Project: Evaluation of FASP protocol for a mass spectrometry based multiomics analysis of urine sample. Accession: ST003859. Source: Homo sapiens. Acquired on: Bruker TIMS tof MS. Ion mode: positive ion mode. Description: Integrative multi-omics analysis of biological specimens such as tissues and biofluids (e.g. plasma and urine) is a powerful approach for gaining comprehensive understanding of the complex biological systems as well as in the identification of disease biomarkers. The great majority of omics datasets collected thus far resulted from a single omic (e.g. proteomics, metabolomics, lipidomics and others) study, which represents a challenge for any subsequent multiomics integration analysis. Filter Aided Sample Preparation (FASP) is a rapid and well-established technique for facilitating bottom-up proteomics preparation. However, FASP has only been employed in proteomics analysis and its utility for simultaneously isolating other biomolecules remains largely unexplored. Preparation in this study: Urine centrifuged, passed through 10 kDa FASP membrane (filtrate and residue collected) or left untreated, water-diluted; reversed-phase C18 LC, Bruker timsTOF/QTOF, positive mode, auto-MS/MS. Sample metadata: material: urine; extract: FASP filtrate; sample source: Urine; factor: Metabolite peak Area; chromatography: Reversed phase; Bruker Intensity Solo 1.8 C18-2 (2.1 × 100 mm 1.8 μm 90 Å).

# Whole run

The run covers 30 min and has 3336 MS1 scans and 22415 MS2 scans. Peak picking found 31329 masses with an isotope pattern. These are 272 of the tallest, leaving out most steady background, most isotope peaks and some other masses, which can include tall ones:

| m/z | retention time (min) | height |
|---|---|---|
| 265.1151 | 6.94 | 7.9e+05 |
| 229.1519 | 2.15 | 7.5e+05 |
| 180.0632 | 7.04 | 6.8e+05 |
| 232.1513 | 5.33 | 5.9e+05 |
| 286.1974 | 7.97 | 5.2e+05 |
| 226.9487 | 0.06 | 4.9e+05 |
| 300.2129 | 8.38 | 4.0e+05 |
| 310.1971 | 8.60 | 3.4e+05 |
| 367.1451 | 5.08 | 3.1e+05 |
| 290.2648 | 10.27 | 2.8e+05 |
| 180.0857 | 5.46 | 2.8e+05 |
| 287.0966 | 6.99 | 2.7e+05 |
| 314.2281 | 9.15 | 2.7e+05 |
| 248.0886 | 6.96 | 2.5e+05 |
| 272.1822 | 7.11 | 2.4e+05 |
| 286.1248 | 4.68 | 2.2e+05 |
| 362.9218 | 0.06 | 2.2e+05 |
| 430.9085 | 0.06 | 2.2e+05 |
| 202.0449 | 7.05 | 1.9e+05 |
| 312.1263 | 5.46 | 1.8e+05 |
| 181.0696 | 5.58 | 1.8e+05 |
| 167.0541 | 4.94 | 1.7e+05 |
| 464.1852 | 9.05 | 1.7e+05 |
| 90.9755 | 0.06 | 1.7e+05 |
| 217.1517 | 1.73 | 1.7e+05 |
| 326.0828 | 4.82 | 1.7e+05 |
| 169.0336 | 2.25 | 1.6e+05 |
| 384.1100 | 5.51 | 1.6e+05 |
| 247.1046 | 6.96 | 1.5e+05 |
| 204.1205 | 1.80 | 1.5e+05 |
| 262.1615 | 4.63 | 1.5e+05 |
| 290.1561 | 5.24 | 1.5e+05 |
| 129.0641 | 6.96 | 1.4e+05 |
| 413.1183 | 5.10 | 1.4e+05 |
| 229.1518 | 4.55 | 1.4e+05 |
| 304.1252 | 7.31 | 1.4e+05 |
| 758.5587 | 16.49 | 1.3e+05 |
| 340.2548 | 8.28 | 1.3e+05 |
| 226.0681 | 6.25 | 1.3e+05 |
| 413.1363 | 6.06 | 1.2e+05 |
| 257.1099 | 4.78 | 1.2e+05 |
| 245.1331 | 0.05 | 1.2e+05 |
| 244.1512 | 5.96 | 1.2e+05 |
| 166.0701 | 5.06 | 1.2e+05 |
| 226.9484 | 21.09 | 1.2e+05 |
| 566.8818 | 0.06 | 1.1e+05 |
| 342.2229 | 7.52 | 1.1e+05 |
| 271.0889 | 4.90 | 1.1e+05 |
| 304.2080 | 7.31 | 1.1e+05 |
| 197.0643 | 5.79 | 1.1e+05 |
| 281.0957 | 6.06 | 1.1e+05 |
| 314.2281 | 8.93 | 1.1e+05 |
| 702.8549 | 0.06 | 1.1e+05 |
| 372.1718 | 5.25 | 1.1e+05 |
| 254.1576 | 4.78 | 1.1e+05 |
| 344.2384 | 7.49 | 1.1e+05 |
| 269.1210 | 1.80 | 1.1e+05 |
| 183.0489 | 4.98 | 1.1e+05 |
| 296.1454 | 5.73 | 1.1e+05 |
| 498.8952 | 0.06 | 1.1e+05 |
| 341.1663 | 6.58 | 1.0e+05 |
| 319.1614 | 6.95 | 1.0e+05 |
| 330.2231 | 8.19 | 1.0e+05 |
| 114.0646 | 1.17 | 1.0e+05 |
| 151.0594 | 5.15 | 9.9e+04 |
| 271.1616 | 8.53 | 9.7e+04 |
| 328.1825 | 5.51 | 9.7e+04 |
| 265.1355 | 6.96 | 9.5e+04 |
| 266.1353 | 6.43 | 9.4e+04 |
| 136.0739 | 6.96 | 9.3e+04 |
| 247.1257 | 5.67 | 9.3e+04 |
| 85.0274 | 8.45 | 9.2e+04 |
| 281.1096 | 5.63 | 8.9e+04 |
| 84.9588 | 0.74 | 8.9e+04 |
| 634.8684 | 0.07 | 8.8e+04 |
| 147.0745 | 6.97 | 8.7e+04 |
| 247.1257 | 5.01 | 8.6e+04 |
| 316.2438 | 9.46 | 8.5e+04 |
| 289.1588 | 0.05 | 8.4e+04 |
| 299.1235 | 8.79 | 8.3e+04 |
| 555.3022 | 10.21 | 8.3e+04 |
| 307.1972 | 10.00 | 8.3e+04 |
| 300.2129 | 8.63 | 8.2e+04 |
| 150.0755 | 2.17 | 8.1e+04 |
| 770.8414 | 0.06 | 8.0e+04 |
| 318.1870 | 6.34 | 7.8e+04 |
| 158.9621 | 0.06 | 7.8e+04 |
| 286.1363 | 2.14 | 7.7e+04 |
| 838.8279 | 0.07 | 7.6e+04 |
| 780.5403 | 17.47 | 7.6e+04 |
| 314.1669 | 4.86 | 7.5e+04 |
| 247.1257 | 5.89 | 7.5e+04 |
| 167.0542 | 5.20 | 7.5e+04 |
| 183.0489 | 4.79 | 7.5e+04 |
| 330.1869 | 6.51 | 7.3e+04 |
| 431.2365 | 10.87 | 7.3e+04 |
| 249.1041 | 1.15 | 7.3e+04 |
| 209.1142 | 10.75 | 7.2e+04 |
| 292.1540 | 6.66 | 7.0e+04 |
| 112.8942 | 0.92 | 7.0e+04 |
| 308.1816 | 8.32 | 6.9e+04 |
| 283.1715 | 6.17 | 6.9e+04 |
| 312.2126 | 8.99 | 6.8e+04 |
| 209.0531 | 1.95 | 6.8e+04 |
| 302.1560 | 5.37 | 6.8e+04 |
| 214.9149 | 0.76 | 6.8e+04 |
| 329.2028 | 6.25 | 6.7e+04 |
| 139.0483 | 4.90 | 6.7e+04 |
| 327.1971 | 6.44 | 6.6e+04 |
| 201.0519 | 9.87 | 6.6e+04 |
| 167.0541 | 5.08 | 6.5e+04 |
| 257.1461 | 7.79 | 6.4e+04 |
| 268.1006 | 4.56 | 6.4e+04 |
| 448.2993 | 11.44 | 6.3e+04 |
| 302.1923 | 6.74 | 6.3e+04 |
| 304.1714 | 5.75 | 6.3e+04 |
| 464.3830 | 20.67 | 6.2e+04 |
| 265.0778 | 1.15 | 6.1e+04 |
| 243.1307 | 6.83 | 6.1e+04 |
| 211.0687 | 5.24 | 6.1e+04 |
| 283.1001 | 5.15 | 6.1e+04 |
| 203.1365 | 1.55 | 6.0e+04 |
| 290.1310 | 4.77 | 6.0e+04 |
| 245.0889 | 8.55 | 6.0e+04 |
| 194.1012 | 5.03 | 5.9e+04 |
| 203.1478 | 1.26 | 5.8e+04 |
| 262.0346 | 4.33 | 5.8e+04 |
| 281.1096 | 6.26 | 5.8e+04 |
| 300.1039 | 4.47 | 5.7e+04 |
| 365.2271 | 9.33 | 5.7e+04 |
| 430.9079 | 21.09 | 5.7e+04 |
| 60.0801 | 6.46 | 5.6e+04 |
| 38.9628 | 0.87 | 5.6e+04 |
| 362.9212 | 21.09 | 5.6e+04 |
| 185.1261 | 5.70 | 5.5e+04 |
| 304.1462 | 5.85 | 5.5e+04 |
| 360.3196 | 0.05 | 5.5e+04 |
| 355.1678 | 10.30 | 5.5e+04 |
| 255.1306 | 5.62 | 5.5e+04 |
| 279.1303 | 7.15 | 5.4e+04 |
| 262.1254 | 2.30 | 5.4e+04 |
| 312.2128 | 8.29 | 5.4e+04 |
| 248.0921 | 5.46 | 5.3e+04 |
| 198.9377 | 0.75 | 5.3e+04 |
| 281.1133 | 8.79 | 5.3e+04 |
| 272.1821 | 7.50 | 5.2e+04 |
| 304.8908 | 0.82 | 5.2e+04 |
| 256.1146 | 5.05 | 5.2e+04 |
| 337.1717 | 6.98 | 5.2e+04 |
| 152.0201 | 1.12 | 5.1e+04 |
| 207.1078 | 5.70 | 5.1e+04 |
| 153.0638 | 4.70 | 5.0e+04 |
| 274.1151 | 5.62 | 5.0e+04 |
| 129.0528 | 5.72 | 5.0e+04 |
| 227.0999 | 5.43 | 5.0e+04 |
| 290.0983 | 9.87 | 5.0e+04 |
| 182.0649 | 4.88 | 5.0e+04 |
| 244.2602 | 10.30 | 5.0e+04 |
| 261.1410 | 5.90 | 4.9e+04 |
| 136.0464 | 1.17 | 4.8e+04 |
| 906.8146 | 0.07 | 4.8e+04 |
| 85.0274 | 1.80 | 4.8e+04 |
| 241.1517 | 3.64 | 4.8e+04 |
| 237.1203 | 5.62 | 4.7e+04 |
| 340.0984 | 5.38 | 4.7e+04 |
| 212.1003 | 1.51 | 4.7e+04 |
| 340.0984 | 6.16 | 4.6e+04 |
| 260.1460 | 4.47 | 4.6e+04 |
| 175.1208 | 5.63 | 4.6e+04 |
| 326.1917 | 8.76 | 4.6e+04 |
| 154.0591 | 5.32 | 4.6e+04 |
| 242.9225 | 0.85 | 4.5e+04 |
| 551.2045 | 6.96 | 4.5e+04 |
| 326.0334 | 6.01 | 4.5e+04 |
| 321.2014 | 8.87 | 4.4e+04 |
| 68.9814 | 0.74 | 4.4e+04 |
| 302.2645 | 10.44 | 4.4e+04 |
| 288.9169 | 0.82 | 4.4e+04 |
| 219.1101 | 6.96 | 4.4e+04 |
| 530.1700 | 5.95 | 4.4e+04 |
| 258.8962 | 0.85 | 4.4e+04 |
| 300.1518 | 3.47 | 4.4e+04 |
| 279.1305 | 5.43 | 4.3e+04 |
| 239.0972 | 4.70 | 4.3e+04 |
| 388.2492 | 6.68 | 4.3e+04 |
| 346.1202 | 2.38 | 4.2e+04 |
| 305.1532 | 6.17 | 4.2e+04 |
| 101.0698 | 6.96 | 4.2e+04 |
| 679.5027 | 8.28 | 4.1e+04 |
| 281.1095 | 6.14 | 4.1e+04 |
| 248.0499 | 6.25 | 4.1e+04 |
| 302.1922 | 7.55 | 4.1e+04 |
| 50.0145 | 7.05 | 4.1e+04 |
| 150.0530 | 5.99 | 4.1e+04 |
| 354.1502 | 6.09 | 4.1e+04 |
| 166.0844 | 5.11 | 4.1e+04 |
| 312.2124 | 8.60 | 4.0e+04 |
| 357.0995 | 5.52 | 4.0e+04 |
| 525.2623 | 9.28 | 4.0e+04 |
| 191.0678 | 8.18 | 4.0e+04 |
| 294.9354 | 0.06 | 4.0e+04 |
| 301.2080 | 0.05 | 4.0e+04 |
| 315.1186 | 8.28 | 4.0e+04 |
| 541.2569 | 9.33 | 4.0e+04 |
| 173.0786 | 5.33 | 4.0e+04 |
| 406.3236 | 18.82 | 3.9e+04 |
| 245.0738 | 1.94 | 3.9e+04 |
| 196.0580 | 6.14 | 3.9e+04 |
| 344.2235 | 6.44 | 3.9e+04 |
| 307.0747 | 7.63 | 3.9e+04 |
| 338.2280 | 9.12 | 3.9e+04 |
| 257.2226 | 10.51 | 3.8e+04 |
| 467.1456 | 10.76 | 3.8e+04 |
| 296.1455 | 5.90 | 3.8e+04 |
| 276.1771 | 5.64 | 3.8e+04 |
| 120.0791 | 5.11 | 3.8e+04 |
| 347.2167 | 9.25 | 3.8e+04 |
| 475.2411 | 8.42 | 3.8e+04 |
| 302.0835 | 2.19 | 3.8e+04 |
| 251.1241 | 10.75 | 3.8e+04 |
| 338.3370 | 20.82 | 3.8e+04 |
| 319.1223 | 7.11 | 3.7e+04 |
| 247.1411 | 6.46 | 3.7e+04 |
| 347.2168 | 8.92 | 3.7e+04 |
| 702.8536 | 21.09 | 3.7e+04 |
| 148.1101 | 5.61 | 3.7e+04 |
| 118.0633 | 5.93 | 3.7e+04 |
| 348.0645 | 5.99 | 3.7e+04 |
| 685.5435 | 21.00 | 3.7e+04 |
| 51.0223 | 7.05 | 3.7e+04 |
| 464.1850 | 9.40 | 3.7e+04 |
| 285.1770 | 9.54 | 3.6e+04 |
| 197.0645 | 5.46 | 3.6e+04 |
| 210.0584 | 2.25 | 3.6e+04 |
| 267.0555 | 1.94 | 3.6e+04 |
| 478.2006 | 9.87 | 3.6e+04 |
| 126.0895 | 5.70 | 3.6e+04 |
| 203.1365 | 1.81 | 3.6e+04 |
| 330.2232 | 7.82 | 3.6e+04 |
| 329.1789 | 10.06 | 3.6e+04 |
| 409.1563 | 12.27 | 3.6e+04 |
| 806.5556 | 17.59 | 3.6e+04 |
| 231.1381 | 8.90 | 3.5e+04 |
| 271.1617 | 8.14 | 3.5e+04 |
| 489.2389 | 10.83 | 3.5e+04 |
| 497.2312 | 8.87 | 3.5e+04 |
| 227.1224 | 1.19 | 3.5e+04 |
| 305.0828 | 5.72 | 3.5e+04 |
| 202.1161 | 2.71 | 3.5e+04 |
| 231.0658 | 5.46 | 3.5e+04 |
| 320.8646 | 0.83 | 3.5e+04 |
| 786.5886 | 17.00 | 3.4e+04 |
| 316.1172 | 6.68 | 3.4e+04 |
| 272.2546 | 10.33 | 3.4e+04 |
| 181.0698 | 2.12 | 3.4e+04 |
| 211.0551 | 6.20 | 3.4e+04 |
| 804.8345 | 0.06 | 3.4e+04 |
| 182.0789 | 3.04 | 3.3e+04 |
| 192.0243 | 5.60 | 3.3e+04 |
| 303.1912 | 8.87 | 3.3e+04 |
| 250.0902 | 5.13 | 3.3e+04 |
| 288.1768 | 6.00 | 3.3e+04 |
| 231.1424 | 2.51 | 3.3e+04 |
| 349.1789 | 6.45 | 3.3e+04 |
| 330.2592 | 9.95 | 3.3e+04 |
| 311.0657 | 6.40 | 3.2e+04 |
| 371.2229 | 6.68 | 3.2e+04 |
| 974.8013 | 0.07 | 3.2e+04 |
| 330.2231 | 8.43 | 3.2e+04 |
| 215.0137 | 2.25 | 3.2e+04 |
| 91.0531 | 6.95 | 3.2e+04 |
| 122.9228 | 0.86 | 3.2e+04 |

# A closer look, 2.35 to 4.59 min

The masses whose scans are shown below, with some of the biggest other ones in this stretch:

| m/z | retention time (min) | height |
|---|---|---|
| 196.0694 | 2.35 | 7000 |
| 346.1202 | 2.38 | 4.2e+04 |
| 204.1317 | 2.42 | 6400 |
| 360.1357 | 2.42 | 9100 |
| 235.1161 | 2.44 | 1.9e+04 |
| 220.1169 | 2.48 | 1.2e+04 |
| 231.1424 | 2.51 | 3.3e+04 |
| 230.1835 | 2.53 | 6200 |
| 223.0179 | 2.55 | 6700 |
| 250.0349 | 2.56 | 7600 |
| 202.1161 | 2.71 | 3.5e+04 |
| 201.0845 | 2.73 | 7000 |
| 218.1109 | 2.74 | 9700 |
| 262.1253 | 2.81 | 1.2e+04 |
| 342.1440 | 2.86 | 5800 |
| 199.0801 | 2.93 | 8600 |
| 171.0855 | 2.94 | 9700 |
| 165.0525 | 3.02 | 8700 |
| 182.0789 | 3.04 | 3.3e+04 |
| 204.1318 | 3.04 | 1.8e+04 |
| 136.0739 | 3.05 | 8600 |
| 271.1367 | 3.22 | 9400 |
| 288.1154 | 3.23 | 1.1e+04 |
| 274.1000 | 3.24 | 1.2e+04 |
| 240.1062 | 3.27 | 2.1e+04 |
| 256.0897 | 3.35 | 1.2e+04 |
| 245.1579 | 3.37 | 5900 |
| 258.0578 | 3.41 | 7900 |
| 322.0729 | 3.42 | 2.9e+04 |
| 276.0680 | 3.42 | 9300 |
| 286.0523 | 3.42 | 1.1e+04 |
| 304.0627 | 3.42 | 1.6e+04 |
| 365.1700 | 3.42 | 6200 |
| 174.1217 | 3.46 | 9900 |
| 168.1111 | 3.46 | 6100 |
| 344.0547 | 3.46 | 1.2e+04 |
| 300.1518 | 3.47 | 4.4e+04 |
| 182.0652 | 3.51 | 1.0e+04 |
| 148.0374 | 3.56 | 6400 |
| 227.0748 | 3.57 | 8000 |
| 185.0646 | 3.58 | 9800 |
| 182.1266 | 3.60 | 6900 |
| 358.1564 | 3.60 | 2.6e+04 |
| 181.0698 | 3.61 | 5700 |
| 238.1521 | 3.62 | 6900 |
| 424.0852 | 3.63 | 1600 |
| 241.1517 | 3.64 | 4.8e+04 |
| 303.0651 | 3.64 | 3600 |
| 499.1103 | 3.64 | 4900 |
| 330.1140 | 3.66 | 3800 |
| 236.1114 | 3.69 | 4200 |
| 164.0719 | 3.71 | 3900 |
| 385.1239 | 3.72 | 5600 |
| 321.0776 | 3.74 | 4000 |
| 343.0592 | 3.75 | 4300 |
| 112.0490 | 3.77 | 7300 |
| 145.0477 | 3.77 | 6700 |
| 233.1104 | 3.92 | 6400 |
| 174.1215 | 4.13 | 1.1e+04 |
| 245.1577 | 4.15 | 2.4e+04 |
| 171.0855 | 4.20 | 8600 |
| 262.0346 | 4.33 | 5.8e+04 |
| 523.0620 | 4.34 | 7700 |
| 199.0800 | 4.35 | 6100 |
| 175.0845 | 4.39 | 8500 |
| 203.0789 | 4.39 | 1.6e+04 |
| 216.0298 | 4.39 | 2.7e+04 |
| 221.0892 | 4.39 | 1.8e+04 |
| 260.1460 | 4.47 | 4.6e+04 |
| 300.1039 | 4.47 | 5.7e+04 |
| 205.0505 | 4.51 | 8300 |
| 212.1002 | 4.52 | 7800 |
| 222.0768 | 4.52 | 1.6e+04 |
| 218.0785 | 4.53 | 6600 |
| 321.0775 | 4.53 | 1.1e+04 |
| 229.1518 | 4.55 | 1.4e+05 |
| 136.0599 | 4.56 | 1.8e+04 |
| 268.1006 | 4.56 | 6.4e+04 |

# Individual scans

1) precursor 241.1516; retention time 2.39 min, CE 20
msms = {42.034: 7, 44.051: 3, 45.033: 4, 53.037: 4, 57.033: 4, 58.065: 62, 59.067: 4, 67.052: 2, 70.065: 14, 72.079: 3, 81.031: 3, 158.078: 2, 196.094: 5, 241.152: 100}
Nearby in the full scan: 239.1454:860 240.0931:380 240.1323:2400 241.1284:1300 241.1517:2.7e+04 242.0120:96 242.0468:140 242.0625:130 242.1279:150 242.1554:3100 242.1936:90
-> Tentative composition C12H21N2O3+. Confidence 0.88.
Annotated peaks:
- m/z 42.034 C2H4N+
- m/z 44.051 C2H6N+
- m/z 45.033 C2H5O+
- m/z 53.037 C4H5+
- m/z 57.033 C3H5O+
- m/z 58.065 C3H8N+
- m/z 70.065 C4H8N+
- m/z 72.079 C4H10N+
- m/z 196.094 C10H14NO3+
- m/z 241.152 precursor

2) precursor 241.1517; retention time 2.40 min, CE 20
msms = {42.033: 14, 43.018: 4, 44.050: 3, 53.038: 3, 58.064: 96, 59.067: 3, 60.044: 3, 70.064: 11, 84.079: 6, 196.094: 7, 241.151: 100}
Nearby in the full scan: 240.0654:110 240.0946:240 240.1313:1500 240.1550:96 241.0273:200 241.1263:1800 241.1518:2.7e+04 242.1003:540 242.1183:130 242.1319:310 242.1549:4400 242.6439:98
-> Tentative composition C12H21N2O3+. Confidence 0.88.
Annotated peaks:
- m/z 42.033 C2H4N+
- m/z 43.018 C2H3O+
- m/z 58.064 C3H8N+
- m/z 70.064 C4H8N+
- m/z 84.079 C5H10N+
- m/z 196.094 C10H14NO3+
- m/z 241.151 precursor

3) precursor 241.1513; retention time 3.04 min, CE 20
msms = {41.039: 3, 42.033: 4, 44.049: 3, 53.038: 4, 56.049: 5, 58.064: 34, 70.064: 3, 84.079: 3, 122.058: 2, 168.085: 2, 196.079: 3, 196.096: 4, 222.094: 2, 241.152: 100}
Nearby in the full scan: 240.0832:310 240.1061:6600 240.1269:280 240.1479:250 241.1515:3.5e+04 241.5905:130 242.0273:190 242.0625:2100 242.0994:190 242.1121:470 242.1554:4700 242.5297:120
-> Tentative composition C12H21N2O3+. A better scan would help confirm this. Confidence 0.86.
Annotated peaks:
- m/z 41.039 C3H5+
- m/z 42.033 C2H4N+
- m/z 44.049 C2H6N+
- m/z 53.038 C4H5+
- m/z 56.049 C3H6N+
- m/z 58.064 C3H8N+
- m/z 70.064 C4H8N+
- m/z 84.079 C5H10N+
- m/z 122.058 C7H8NO+
- m/z 196.096 C10H14NO3+
- m/z 241.152 precursor

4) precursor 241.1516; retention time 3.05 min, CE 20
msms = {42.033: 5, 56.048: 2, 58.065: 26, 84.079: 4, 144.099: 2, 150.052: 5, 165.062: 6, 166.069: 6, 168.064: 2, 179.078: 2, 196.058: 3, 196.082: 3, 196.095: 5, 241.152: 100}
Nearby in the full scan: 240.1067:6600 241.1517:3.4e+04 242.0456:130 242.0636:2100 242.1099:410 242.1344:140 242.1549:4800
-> Tentative composition C12H21N2O3+. A better scan would help confirm this. Confidence 0.86.
Annotated peaks:
- m/z 42.033 C2H4N+
- m/z 56.048 C3H6N+
- m/z 58.065 C3H8N+
- m/z 84.079 C5H10N+
- m/z 144.099 C7H14NO2+
- m/z 168.064 C8H10NO3+
- m/z 196.095 C10H14NO3+
- m/z 241.152 precursor

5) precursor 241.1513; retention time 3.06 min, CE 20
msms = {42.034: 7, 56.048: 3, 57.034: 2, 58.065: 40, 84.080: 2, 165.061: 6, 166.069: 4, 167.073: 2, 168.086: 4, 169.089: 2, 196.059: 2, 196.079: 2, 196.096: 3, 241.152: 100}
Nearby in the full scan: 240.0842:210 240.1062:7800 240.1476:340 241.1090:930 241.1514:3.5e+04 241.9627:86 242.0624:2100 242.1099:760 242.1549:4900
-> Tentative composition C12H21N2O3+. A better scan would help confirm this. Confidence 0.86.
Annotated peaks:
- m/z 42.034 C2H4N+
- m/z 56.048 C3H6N+
- m/z 57.034 C3H5O+
- m/z 58.065 C3H8N+
- m/z 84.080 C5H10N+
- m/z 196.096 C10H14NO3+
- m/z 241.152 precursor

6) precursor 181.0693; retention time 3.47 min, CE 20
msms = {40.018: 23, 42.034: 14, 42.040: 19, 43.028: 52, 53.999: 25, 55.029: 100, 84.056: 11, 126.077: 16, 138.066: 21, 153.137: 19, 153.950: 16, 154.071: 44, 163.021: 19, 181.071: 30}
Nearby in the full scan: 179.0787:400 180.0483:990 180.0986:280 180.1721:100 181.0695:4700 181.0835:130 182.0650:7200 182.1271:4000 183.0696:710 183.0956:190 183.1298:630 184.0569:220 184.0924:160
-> Ion C7H9N4O2+, likely [M+H]+ of C7H8N4O2; structure open. A better scan would help confirm this. Confidence 0.81.
Ranked candidates for C7H8N4O2 [M+H]+:
- 35% Paraxanthine, Cn1c(O)nc2ncn(C)c2c1=O
- 4% Theophylline, Cn1c(=O)c2[nH]cnc2n(C)c1=O
- 3% Cn1c2ncnc-2c(O)n(C)c1=O
- 58% other
Annotated peaks:
- m/z 40.018 C2H2N+
- m/z 42.034 C2H4N+
- m/z 55.029 C2H3N2+
- m/z 138.066 C6H8N3O+
- m/z 181.071 precursor

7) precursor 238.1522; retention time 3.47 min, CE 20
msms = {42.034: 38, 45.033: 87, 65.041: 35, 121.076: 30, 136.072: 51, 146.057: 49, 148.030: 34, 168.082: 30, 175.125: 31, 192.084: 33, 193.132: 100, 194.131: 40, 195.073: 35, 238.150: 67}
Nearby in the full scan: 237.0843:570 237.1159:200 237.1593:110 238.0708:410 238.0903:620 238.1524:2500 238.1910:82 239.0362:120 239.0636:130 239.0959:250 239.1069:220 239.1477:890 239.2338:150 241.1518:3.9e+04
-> Mass differences fit CH3NO to 193.132. Small ions: 45.033 C2H5O+, 42.034 C2H4N+.

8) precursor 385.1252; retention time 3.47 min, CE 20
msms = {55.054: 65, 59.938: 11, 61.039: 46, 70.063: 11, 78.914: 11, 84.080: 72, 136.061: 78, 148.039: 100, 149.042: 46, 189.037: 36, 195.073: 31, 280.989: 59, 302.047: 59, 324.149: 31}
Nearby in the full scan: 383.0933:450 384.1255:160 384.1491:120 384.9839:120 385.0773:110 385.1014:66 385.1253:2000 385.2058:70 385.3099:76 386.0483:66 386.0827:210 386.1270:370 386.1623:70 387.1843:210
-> [M+H]+ of C14H20N6O5S; best candidate, uncertain: S-adenosylhomocysteine, Nc1ncnc2c1ncn2C1OC(CSCCC(N)C(=O)O)C(O)C1O. A better scan would help confirm this. Confidence 0.57.
Ranked candidates for C14H20N6O5S [M+H]+:
- 57% S-adenosylhomocysteine, Nc1ncnc2c1ncn2C1OC(CSCCC(N)C(=O)O)C(O)C1O
- 3% Nc1ncnc2c1ncn2C1OC(C(S)CCC(N)C(=O)O)C(O)C1O
- 40% other
Annotated peaks:
- m/z 55.054 C4H7+
- m/z 84.080 C5H10N+
- m/z 148.039 C8H6NO2+
- m/z 195.073 C4H11N4O5+

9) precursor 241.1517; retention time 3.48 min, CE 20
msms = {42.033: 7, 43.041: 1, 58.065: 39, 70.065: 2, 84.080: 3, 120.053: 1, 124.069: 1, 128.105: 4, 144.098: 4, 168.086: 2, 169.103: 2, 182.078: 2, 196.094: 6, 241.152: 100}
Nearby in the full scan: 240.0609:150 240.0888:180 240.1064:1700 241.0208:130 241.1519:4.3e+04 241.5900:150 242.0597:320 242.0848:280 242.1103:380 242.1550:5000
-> Tentative composition C12H21N2O3+. Confidence 0.88.
Annotated peaks:
- m/z 42.033 C2H4N+
- m/z 58.065 C3H8N+
- m/z 70.065 C4H8N+
- m/z 84.080 C5H10N+
- m/z 128.105 C7H14NO+
- m/z 196.094 C10H14NO3+
- m/z 241.152 precursor

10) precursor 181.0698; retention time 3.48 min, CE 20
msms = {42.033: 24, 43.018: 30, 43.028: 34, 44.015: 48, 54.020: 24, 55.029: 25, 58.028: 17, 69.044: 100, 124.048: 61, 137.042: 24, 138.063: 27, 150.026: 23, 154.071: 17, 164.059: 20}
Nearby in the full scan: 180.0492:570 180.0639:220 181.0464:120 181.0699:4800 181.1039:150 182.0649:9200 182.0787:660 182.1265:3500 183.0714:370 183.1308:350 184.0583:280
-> Ion C7H9N4O2+, likely [M+H]+ of C7H8N4O2; structure open. Confidence 0.87.
Ranked candidates for C7H8N4O2 [M+H]+:
- 43% Paraxanthine, Cn1c(O)nc2ncn(C)c2c1=O
- 5% Theophylline, Cn1c(=O)c2[nH]cnc2n(C)c1=O
- 3% Cn1c2ncnc-2c(O)n(C)c1=O
- 49% other
Annotated peaks:
- m/z 42.033 C2H4N+
- m/z 43.018 C2H3O+
- m/z 55.029 C2H3N2+
- m/z 58.028 C2H4NO+
- m/z 69.044 C3H5N2+

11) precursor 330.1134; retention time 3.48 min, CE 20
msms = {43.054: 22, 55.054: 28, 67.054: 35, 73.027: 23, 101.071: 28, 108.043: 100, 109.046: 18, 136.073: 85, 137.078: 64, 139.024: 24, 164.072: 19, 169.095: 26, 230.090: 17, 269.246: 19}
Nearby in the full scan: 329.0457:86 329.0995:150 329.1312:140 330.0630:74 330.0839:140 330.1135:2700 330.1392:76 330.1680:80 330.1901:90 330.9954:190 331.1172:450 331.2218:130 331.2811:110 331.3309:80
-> Small ions: 101.071 C4H9N2O+, 73.027 C3H5O2+, 55.054 C4H7+, 43.054 C3H7+.

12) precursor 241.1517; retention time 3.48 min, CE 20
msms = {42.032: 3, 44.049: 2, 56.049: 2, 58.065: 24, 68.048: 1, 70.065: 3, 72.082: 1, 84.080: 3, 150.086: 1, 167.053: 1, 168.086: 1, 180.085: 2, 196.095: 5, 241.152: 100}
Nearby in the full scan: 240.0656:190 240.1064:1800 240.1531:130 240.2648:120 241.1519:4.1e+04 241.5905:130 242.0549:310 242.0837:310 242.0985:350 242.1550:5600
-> Tentative composition C12H21N2O3+. Confidence 0.88.
Annotated peaks:
- m/z 42.032 C2H4N+
- m/z 44.049 C2H6N+
- m/z 56.049 C3H6N+
- m/z 58.065 C3H8N+
- m/z 68.048 C4H6N+
- m/z 70.065 C4H8N+
- m/z 72.082 C4H10N+
- m/z 84.080 C5H10N+
- m/z 196.095 C10H14NO3+
- m/z 241.152 precursor

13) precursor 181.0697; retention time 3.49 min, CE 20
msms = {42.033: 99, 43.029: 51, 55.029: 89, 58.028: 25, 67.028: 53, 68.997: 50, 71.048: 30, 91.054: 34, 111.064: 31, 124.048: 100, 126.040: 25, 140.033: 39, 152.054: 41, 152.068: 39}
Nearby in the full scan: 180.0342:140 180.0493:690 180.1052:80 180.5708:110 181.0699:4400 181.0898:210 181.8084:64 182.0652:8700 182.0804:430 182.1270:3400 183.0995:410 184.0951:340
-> Ion C7H9N4O2+, likely [M+H]+ of C7H8N4O2; structure open. Confidence 0.73.
Ranked candidates for C7H8N4O2 [M+H]+:
- 43% Paraxanthine, Cn1c(O)nc2ncn(C)c2c1=O
- 9% Theophylline, Cn1c(=O)c2[nH]cnc2n(C)c1=O
- 3% Cn1c2ncnc-2c(O)n(C)c1=O
- 45% other
Annotated peaks:
- m/z 42.033 C2H4N+
- m/z 55.029 C2H3N2+
- m/z 58.028 C2H4NO+
- m/z 67.028 C3H3N2+
- m/z 68.997 C3HO2+
- m/z 71.048 C4H7O+
- m/z 111.064 C4H7N4+
- m/z 124.048 C5H6N3O+

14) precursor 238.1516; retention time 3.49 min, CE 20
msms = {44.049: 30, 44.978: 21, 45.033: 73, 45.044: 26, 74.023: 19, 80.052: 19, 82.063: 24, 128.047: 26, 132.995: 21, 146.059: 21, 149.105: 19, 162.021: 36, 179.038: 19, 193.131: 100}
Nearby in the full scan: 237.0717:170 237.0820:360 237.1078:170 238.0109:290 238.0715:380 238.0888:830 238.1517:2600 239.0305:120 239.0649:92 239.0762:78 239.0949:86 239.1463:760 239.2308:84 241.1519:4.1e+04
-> Tentative composition C12H20N3O2+. A better scan would help confirm this. Confidence 0.74.
Annotated peaks:
- m/z 44.049 C2H6N+
- m/z 45.033 C2H5O+
- m/z 74.023 C2H4NO2+
- m/z 128.047 C4H6N3O2+
- m/z 146.059 C9H8NO+
- m/z 149.105 C9H13N2+
- m/z 193.131 C11H17N2O+

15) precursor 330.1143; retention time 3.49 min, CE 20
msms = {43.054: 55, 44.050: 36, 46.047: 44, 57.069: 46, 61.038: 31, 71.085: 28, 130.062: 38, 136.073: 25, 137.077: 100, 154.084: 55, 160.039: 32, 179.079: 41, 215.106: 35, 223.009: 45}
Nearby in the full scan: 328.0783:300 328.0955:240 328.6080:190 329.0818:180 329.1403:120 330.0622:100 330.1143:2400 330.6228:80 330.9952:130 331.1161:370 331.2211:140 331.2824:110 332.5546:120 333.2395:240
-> Mass differences fit C6H8O6 to 154.084. Small ions: 71.085 C5H11+, 57.069 C4H9+, 44.050 C2H6N+, 43.054 C3H7+.

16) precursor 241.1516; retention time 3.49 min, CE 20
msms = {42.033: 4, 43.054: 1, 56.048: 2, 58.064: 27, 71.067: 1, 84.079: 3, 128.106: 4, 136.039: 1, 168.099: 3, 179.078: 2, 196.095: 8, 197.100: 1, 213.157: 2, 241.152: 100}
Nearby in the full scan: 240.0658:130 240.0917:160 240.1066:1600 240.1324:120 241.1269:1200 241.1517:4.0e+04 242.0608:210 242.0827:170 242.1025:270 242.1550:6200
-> Tentative composition C12H21N2O3+. Confidence 0.88.
Annotated peaks:
- m/z 42.033 C2H4N+
- m/z 43.054 C3H7+
- m/z 56.048 C3H6N+
- m/z 58.064 C3H8N+
- m/z 84.079 C5H10N+
- m/z 128.106 C7H14NO+
- m/z 196.095 C10H14NO3+
- m/z 213.157 C11H21N2O2+
- m/z 241.152 precursor

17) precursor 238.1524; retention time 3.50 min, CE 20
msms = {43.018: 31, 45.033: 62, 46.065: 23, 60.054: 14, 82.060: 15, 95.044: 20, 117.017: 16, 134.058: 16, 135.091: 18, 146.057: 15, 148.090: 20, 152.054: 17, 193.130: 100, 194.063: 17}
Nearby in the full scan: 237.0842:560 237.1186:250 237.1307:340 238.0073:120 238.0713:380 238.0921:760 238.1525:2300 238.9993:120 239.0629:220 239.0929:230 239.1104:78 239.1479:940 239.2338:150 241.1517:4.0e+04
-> Tentative composition C12H20N3O2+. A better scan would help confirm this. Confidence 0.77.
Annotated peaks:
- m/z 43.018 C2H3O+
- m/z 45.033 C2H5O+
- m/z 46.065 C2H8N+
- m/z 134.058 C8H8NO+
- m/z 135.091 C8H11N2+
- m/z 146.057 C9H8NO+
- m/z 193.130 C11H17N2O+

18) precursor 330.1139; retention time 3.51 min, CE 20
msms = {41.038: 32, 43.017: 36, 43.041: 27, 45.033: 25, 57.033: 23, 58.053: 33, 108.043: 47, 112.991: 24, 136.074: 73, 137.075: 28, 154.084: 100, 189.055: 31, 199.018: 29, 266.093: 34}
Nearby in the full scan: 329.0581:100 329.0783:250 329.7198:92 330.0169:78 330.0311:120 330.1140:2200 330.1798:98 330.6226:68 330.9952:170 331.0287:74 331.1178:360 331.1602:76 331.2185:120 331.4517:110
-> Tentative composition C12H21NNaO8+. This ion alone may not settle the call. Confidence 0.57.
Annotated peaks:
- m/z 41.038 C3H5+
- m/z 43.017 C2H3O+
- m/z 45.033 C2H5O+
- m/z 57.033 C3H5O+
- m/z 154.084 C6H13NNaO2+
- m/z 189.055 C11H9O3+
- m/z 199.018 C6H8NaO6+

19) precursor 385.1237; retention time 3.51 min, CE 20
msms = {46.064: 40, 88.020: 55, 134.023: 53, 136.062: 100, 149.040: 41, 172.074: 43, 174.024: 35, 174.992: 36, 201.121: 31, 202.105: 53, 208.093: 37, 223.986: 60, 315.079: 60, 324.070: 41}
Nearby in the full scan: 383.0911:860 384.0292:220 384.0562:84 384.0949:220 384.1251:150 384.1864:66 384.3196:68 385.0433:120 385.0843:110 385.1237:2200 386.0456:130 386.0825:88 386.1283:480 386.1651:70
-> [M+H]+ of C14H20N6O5S; best candidate, uncertain: S-adenosylhomocysteine, Nc1ncnc2c1ncn2C1OC(CSCCC(N)C(=O)O)C(O)C1O. Confidence 0.61.
Ranked candidates for C14H20N6O5S [M+H]+:
- 61% S-adenosylhomocysteine, Nc1ncnc2c1ncn2C1OC(CSCCC(N)C(=O)O)C(O)C1O
- 39% other
Annotated peaks:
- m/z 46.064 C2H8N+
- m/z 88.020 C3H6NS+
- m/z 134.023 C7H4NO2+
- m/z 172.074 C11H10NO+

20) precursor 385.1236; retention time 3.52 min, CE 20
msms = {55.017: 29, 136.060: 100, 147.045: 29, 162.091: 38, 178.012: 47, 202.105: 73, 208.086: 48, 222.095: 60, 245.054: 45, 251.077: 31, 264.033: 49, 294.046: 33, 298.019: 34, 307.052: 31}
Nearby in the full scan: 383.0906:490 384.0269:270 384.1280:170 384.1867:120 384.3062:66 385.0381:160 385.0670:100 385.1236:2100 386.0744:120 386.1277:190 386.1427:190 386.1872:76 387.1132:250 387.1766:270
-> [M+H]+ of C14H20N6O5S; best candidate, uncertain: S-adenosylhomocysteine, Nc1ncnc2c1ncn2C1OC(CSCCC(N)C(=O)O)C(O)C1O. A better scan would help confirm this. Confidence 0.57.
Ranked candidates for C14H20N6O5S [M+H]+:
- 57% S-adenosylhomocysteine, Nc1ncnc2c1ncn2C1OC(CSCCC(N)C(=O)O)C(O)C1O
- 3% Nc1ncnc2c1ncn2C1OC(C(S)CCC(N)C(=O)O)C(O)C1O
- 40% other
Annotated peaks:
- m/z 55.017 C3H3O+
- m/z 162.091 C10H12NO+
- m/z 245.054 C12H9N2O4+
- m/z 298.019 C9H8N5O5S+

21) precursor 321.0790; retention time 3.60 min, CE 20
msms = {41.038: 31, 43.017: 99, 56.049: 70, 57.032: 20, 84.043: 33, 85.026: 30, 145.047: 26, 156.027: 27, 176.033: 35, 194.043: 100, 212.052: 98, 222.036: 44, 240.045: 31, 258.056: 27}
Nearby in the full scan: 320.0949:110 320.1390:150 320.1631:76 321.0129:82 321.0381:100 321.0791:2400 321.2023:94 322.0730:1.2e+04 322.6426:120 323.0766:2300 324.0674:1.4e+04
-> Tentative composition C13H18KN2O5+. This ion alone may not settle the call. Confidence 0.57.
Annotated peaks:
- m/z 41.038 C3H5+
- m/z 43.017 C2H3O+
- m/z 56.049 C3H6N+
- m/z 57.032 C3H5O+
- m/z 84.043 C4H6NO+
- m/z 85.026 C4H5O2+
- m/z 156.027 C6H6NO4+
- m/z 194.043 C9H8NO4+

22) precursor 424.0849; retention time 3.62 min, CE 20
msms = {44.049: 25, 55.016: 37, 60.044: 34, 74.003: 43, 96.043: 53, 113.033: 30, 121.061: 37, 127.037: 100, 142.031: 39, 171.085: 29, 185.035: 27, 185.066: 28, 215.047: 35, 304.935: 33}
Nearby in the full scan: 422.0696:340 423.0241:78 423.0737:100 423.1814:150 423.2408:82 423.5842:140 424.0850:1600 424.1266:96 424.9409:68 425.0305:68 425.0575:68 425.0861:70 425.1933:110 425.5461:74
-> Small ions: 113.033 C4H5N2O2+, 60.044 C2H6NO+, 55.016 C3H3O+, 44.049 C2H6N+.

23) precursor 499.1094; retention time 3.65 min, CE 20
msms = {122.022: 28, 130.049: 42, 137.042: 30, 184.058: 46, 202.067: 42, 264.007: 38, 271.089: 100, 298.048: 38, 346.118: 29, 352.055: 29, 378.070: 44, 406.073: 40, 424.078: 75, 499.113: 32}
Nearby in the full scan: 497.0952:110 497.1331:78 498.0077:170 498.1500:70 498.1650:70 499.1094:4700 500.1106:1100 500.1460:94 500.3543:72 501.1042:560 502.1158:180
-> Mass differences fit C2H5NO2 to 424.078. Tentative formulas, best first: C19H23N4O10S+ 0.10.

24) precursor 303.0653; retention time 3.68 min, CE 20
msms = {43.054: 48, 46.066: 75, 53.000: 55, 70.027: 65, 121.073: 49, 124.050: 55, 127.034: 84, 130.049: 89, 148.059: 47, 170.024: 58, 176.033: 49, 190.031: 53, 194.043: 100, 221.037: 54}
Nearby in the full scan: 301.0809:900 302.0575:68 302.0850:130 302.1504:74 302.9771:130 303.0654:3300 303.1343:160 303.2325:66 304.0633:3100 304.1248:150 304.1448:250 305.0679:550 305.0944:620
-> Mass differences fit C6H8O6 to 127.034. Small ions: 70.027 C3H4NO+, 46.066 C2H8N+, 43.054 C3H7+.

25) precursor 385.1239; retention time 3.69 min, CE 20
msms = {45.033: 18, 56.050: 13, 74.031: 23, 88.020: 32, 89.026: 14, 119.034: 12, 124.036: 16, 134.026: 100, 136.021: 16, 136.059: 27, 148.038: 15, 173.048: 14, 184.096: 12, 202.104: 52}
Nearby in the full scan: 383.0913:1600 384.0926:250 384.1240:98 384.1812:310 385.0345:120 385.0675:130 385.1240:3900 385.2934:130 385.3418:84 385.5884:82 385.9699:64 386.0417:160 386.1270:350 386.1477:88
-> [M+H]+ of C14H20N6O5S; best candidate, uncertain: S-adenosylhomocysteine, Nc1ncnc2c1ncn2C1OC(CSCCC(N)C(=O)O)C(O)C1O. Confidence 0.61. Likely class: 5'-deoxyribonucleosides.
Ranked candidates for C14H20N6O5S [M+H]+:
- 61% S-adenosylhomocysteine, Nc1ncnc2c1ncn2C1OC(CSCCC(N)C(=O)O)C(O)C1O
- 39% other
Annotated peaks:
- m/z 45.033 C2H5O+
- m/z 56.050 C3H6N+
- m/z 88.020 C3H6NS+
- m/z 134.026 C4H8NO2S+
- m/z 136.021 C7H6NS+
- m/z 136.059 C4H10NO4+
- m/z 148.038 C8H6NO2+
- m/z 173.048 C5H9N4OS+
- m/z 184.096 C9H14NO3+

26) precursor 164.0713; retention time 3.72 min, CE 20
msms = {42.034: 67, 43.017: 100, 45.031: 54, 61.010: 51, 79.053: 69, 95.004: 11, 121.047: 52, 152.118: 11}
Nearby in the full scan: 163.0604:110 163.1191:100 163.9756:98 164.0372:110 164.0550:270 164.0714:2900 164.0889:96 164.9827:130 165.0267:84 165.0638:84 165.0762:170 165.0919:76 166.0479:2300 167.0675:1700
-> Tentative composition C6H14NO2S+. A better scan would help confirm this. Confidence 0.86.
Annotated peaks:
- m/z 42.034 C2H4N+
- m/z 43.017 C2H3O+
- m/z 45.031 C2H5O+
- m/z 61.010 C2H5S+
- m/z 79.053 C6H7+

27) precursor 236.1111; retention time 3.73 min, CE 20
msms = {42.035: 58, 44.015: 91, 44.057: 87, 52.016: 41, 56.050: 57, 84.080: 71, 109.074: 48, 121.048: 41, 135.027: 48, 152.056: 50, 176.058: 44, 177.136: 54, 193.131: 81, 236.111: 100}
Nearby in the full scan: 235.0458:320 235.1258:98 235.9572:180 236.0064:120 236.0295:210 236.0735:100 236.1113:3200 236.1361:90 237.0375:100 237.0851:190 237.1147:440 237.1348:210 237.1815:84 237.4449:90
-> Mass differences fit C6H12O6 to 56.050. Small ions: 84.080 C5H10N+, 56.050 C3H6N+, 52.016 C3H2N+, 42.035 C2H4N+. Often a marker: 84.080 (lysine or pipecolate immonium); isomers are possible.

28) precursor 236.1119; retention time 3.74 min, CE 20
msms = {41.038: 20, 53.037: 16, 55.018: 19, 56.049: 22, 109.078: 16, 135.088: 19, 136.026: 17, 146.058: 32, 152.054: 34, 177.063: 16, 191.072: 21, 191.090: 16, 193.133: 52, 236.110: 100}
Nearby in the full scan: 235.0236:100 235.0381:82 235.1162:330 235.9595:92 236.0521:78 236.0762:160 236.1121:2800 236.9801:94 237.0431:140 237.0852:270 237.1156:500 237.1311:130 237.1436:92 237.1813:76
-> Mass differences fit CH3NO to 191.090, C6H12O6 to 56.049. Small ions: 56.049 C3H6N+, 55.018 C3H3O+, 41.038 C3H5+.

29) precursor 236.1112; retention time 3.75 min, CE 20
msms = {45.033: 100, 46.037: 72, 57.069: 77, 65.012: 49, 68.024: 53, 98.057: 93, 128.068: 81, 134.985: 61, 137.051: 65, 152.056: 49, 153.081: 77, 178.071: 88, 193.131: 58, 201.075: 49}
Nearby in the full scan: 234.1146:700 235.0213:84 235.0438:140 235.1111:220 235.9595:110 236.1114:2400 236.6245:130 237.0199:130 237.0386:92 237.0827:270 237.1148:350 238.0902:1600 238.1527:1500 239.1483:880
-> Mass differences fit H2O + NH3 to 201.075. Small ions: 57.069 C4H9+, 45.033 C2H5O+.

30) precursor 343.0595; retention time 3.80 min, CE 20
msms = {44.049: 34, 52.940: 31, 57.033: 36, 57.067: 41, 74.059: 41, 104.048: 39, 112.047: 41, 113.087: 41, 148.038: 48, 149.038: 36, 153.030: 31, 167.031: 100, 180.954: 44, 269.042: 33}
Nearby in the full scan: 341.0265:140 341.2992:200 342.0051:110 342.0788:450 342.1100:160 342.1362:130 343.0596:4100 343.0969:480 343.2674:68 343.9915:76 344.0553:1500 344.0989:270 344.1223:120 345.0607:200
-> Mass differences fit C6H8O6 to 167.031. Small ions: 74.059 C3H8NO+, 57.033 C3H5O+, 44.049 C2H6N+.

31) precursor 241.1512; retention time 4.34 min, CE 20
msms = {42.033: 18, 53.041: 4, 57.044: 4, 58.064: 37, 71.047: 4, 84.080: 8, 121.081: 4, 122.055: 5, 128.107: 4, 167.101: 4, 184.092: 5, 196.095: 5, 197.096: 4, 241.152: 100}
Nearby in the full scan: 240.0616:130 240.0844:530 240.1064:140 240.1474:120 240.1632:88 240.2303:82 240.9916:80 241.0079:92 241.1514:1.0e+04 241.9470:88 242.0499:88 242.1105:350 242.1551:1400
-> Tentative composition C12H21N2O3+. A better scan would help confirm this. Confidence 0.86.
Annotated peaks:
- m/z 42.033 C2H4N+
- m/z 57.044 C2H5N2+
- m/z 58.064 C3H8N+
- m/z 71.047 C4H7O+
- m/z 84.080 C5H10N+
- m/z 128.107 C7H14NO+
- m/z 196.095 C10H14NO3+
- m/z 241.152 precursor

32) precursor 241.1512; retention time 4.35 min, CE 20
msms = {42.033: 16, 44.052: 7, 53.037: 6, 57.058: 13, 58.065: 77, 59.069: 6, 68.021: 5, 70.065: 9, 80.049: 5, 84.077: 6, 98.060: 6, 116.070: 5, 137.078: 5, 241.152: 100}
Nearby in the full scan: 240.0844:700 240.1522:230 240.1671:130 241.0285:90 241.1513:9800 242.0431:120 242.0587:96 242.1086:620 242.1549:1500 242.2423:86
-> Tentative composition C12H21N2O3+. Confidence 0.88.
Annotated peaks:
- m/z 42.033 C2H4N+
- m/z 53.037 C4H5+
- m/z 58.065 C3H8N+
- m/z 70.065 C4H8N+
- m/z 80.049 C5H6N+
- m/z 98.060 C5H8NO+
- m/z 116.070 C5H10NO2+
- m/z 241.152 precursor

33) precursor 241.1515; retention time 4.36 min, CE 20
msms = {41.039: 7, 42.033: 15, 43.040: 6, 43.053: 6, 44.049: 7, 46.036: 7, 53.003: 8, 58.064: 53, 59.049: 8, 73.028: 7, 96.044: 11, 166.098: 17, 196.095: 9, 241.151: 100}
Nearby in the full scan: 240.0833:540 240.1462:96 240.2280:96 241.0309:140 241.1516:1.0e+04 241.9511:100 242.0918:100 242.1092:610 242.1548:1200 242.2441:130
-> Tentative composition C12H21N2O3+. A better scan would help confirm this. Confidence 0.86.
Annotated peaks:
- m/z 41.039 C3H5+
- m/z 42.033 C2H4N+
- m/z 43.053 C3H7+
- m/z 44.049 C2H6N+
- m/z 53.003 C3HO+
- m/z 58.064 C3H8N+
- m/z 59.049 C3H7O+
- m/z 73.028 C3H5O2+
- m/z 96.044 C5H6NO+
- m/z 196.095 C10H14NO3+
- m/z 241.151 precursor

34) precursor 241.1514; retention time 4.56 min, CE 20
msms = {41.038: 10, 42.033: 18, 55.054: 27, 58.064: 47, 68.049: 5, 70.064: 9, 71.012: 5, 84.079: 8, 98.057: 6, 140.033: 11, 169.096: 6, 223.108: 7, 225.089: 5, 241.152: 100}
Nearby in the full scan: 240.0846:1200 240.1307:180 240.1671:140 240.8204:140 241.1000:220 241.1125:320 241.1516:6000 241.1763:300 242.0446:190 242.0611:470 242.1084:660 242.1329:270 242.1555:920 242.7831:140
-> Tentative composition C12H21N2O3+. A better scan would help confirm this. Confidence 0.79.
Annotated peaks:
- m/z 41.038 C3H5+
- m/z 42.033 C2H4N+
- m/z 55.054 C4H7+
- m/z 58.064 C3H8N+
- m/z 68.049 C4H6N+
- m/z 70.064 C4H8N+
- m/z 71.012 C3H3O2+
- m/z 84.079 C5H10N+
- m/z 140.033 C6H6NO3+
- m/z 169.096 C8H13N2O2+
- m/z 241.152 precursor

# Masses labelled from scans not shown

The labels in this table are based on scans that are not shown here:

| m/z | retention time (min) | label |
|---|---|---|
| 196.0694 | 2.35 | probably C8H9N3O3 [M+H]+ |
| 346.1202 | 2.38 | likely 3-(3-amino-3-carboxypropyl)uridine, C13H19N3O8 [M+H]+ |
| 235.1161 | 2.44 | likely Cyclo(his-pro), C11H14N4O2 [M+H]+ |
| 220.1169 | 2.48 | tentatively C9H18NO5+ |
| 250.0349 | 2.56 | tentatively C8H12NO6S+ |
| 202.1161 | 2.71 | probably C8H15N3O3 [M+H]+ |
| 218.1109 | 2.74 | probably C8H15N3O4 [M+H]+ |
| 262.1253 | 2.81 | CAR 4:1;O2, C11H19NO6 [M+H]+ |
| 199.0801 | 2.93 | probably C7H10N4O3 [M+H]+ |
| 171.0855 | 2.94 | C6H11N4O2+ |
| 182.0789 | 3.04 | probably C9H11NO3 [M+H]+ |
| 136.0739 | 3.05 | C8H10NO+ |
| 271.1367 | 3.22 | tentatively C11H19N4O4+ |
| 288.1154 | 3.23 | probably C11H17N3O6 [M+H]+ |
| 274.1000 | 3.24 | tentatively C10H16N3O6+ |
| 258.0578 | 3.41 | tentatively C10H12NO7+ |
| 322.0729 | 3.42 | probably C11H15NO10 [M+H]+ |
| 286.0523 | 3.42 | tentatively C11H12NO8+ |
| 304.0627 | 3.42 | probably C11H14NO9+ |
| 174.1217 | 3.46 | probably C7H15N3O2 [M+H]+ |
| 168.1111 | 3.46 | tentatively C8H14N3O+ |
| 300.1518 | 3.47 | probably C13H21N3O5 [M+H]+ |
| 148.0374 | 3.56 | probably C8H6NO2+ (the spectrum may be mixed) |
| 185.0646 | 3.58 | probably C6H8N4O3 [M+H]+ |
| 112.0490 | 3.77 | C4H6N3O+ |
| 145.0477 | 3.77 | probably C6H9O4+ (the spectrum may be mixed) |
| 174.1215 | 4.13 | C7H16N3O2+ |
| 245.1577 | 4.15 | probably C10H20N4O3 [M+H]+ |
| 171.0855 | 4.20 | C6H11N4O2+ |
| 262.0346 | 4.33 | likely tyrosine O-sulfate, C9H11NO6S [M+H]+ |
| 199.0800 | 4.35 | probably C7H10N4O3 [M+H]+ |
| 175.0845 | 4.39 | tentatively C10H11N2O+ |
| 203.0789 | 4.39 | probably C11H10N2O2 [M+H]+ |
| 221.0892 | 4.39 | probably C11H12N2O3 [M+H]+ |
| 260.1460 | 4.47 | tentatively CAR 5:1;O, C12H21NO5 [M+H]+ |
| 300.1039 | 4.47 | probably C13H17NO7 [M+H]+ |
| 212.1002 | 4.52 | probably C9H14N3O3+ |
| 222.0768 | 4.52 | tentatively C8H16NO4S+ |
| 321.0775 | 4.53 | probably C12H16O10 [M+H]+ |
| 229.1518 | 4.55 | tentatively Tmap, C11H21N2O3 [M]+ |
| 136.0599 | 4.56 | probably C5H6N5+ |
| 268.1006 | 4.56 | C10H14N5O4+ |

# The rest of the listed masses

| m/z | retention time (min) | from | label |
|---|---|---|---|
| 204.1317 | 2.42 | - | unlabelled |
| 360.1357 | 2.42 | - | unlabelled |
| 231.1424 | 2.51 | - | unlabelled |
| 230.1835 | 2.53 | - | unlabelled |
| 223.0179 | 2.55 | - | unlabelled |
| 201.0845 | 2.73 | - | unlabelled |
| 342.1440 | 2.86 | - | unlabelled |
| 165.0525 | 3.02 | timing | probably [M+H-NH3]+ of the molecule that gives 182.0789 (C9H11NO3) |
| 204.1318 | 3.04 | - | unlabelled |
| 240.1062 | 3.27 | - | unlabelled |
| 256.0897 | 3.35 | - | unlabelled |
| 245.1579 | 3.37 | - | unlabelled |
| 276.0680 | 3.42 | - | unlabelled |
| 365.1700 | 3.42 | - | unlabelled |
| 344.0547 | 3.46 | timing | probably [M+Na]+ of the molecule that gives 322.0729 (C11H15NO10) |
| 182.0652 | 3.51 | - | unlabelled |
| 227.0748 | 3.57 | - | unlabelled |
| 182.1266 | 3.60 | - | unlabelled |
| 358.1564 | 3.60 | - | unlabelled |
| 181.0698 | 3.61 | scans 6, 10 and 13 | probably C7H8N4O2 [M+H]+ |
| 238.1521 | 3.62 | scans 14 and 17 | tentatively C12H20N3O2+ |
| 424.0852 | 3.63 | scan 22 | unlabelled |
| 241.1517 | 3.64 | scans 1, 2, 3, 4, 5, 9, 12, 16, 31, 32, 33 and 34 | tentatively C12H21N2O3+ |
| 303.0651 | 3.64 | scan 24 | unlabelled |
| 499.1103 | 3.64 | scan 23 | unlabelled |
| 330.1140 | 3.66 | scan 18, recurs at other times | tentatively C12H21NNaO8+ (perhaps background, or a peak's tail) |
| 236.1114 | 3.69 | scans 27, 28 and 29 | unlabelled |
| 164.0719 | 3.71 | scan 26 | tentatively C6H14NO2S+ |
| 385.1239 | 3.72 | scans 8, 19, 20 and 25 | tentatively S-adenosylhomocysteine, C14H20N6O5S [M+H]+ |
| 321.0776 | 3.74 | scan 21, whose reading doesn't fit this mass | unlabelled |
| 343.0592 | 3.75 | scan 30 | unlabelled |
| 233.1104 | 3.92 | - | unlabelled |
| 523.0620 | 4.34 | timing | probably [2M+H]+ of the molecule that gives 262.0346 (likely tyrosine O-sulfate) |
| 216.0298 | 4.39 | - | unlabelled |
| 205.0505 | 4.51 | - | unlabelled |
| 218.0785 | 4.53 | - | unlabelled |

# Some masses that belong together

- At 3.04 min, 2 masses probably come from one molecule, C9H11NO3: 182.0789 [M+H]+ and 165.0525 [M+H-NH3]+.
- At 3.42 min, 2 masses probably come from one molecule, C11H15NO10: 322.0729 [M+H]+ and 344.0547 [M+Na]+.
- At 4.33 min, 2 masses probably come from one molecule, likely tyrosine O-sulfate (C9H11NO6S): 262.0346 [M+H]+ and 523.0620 [2M+H]+.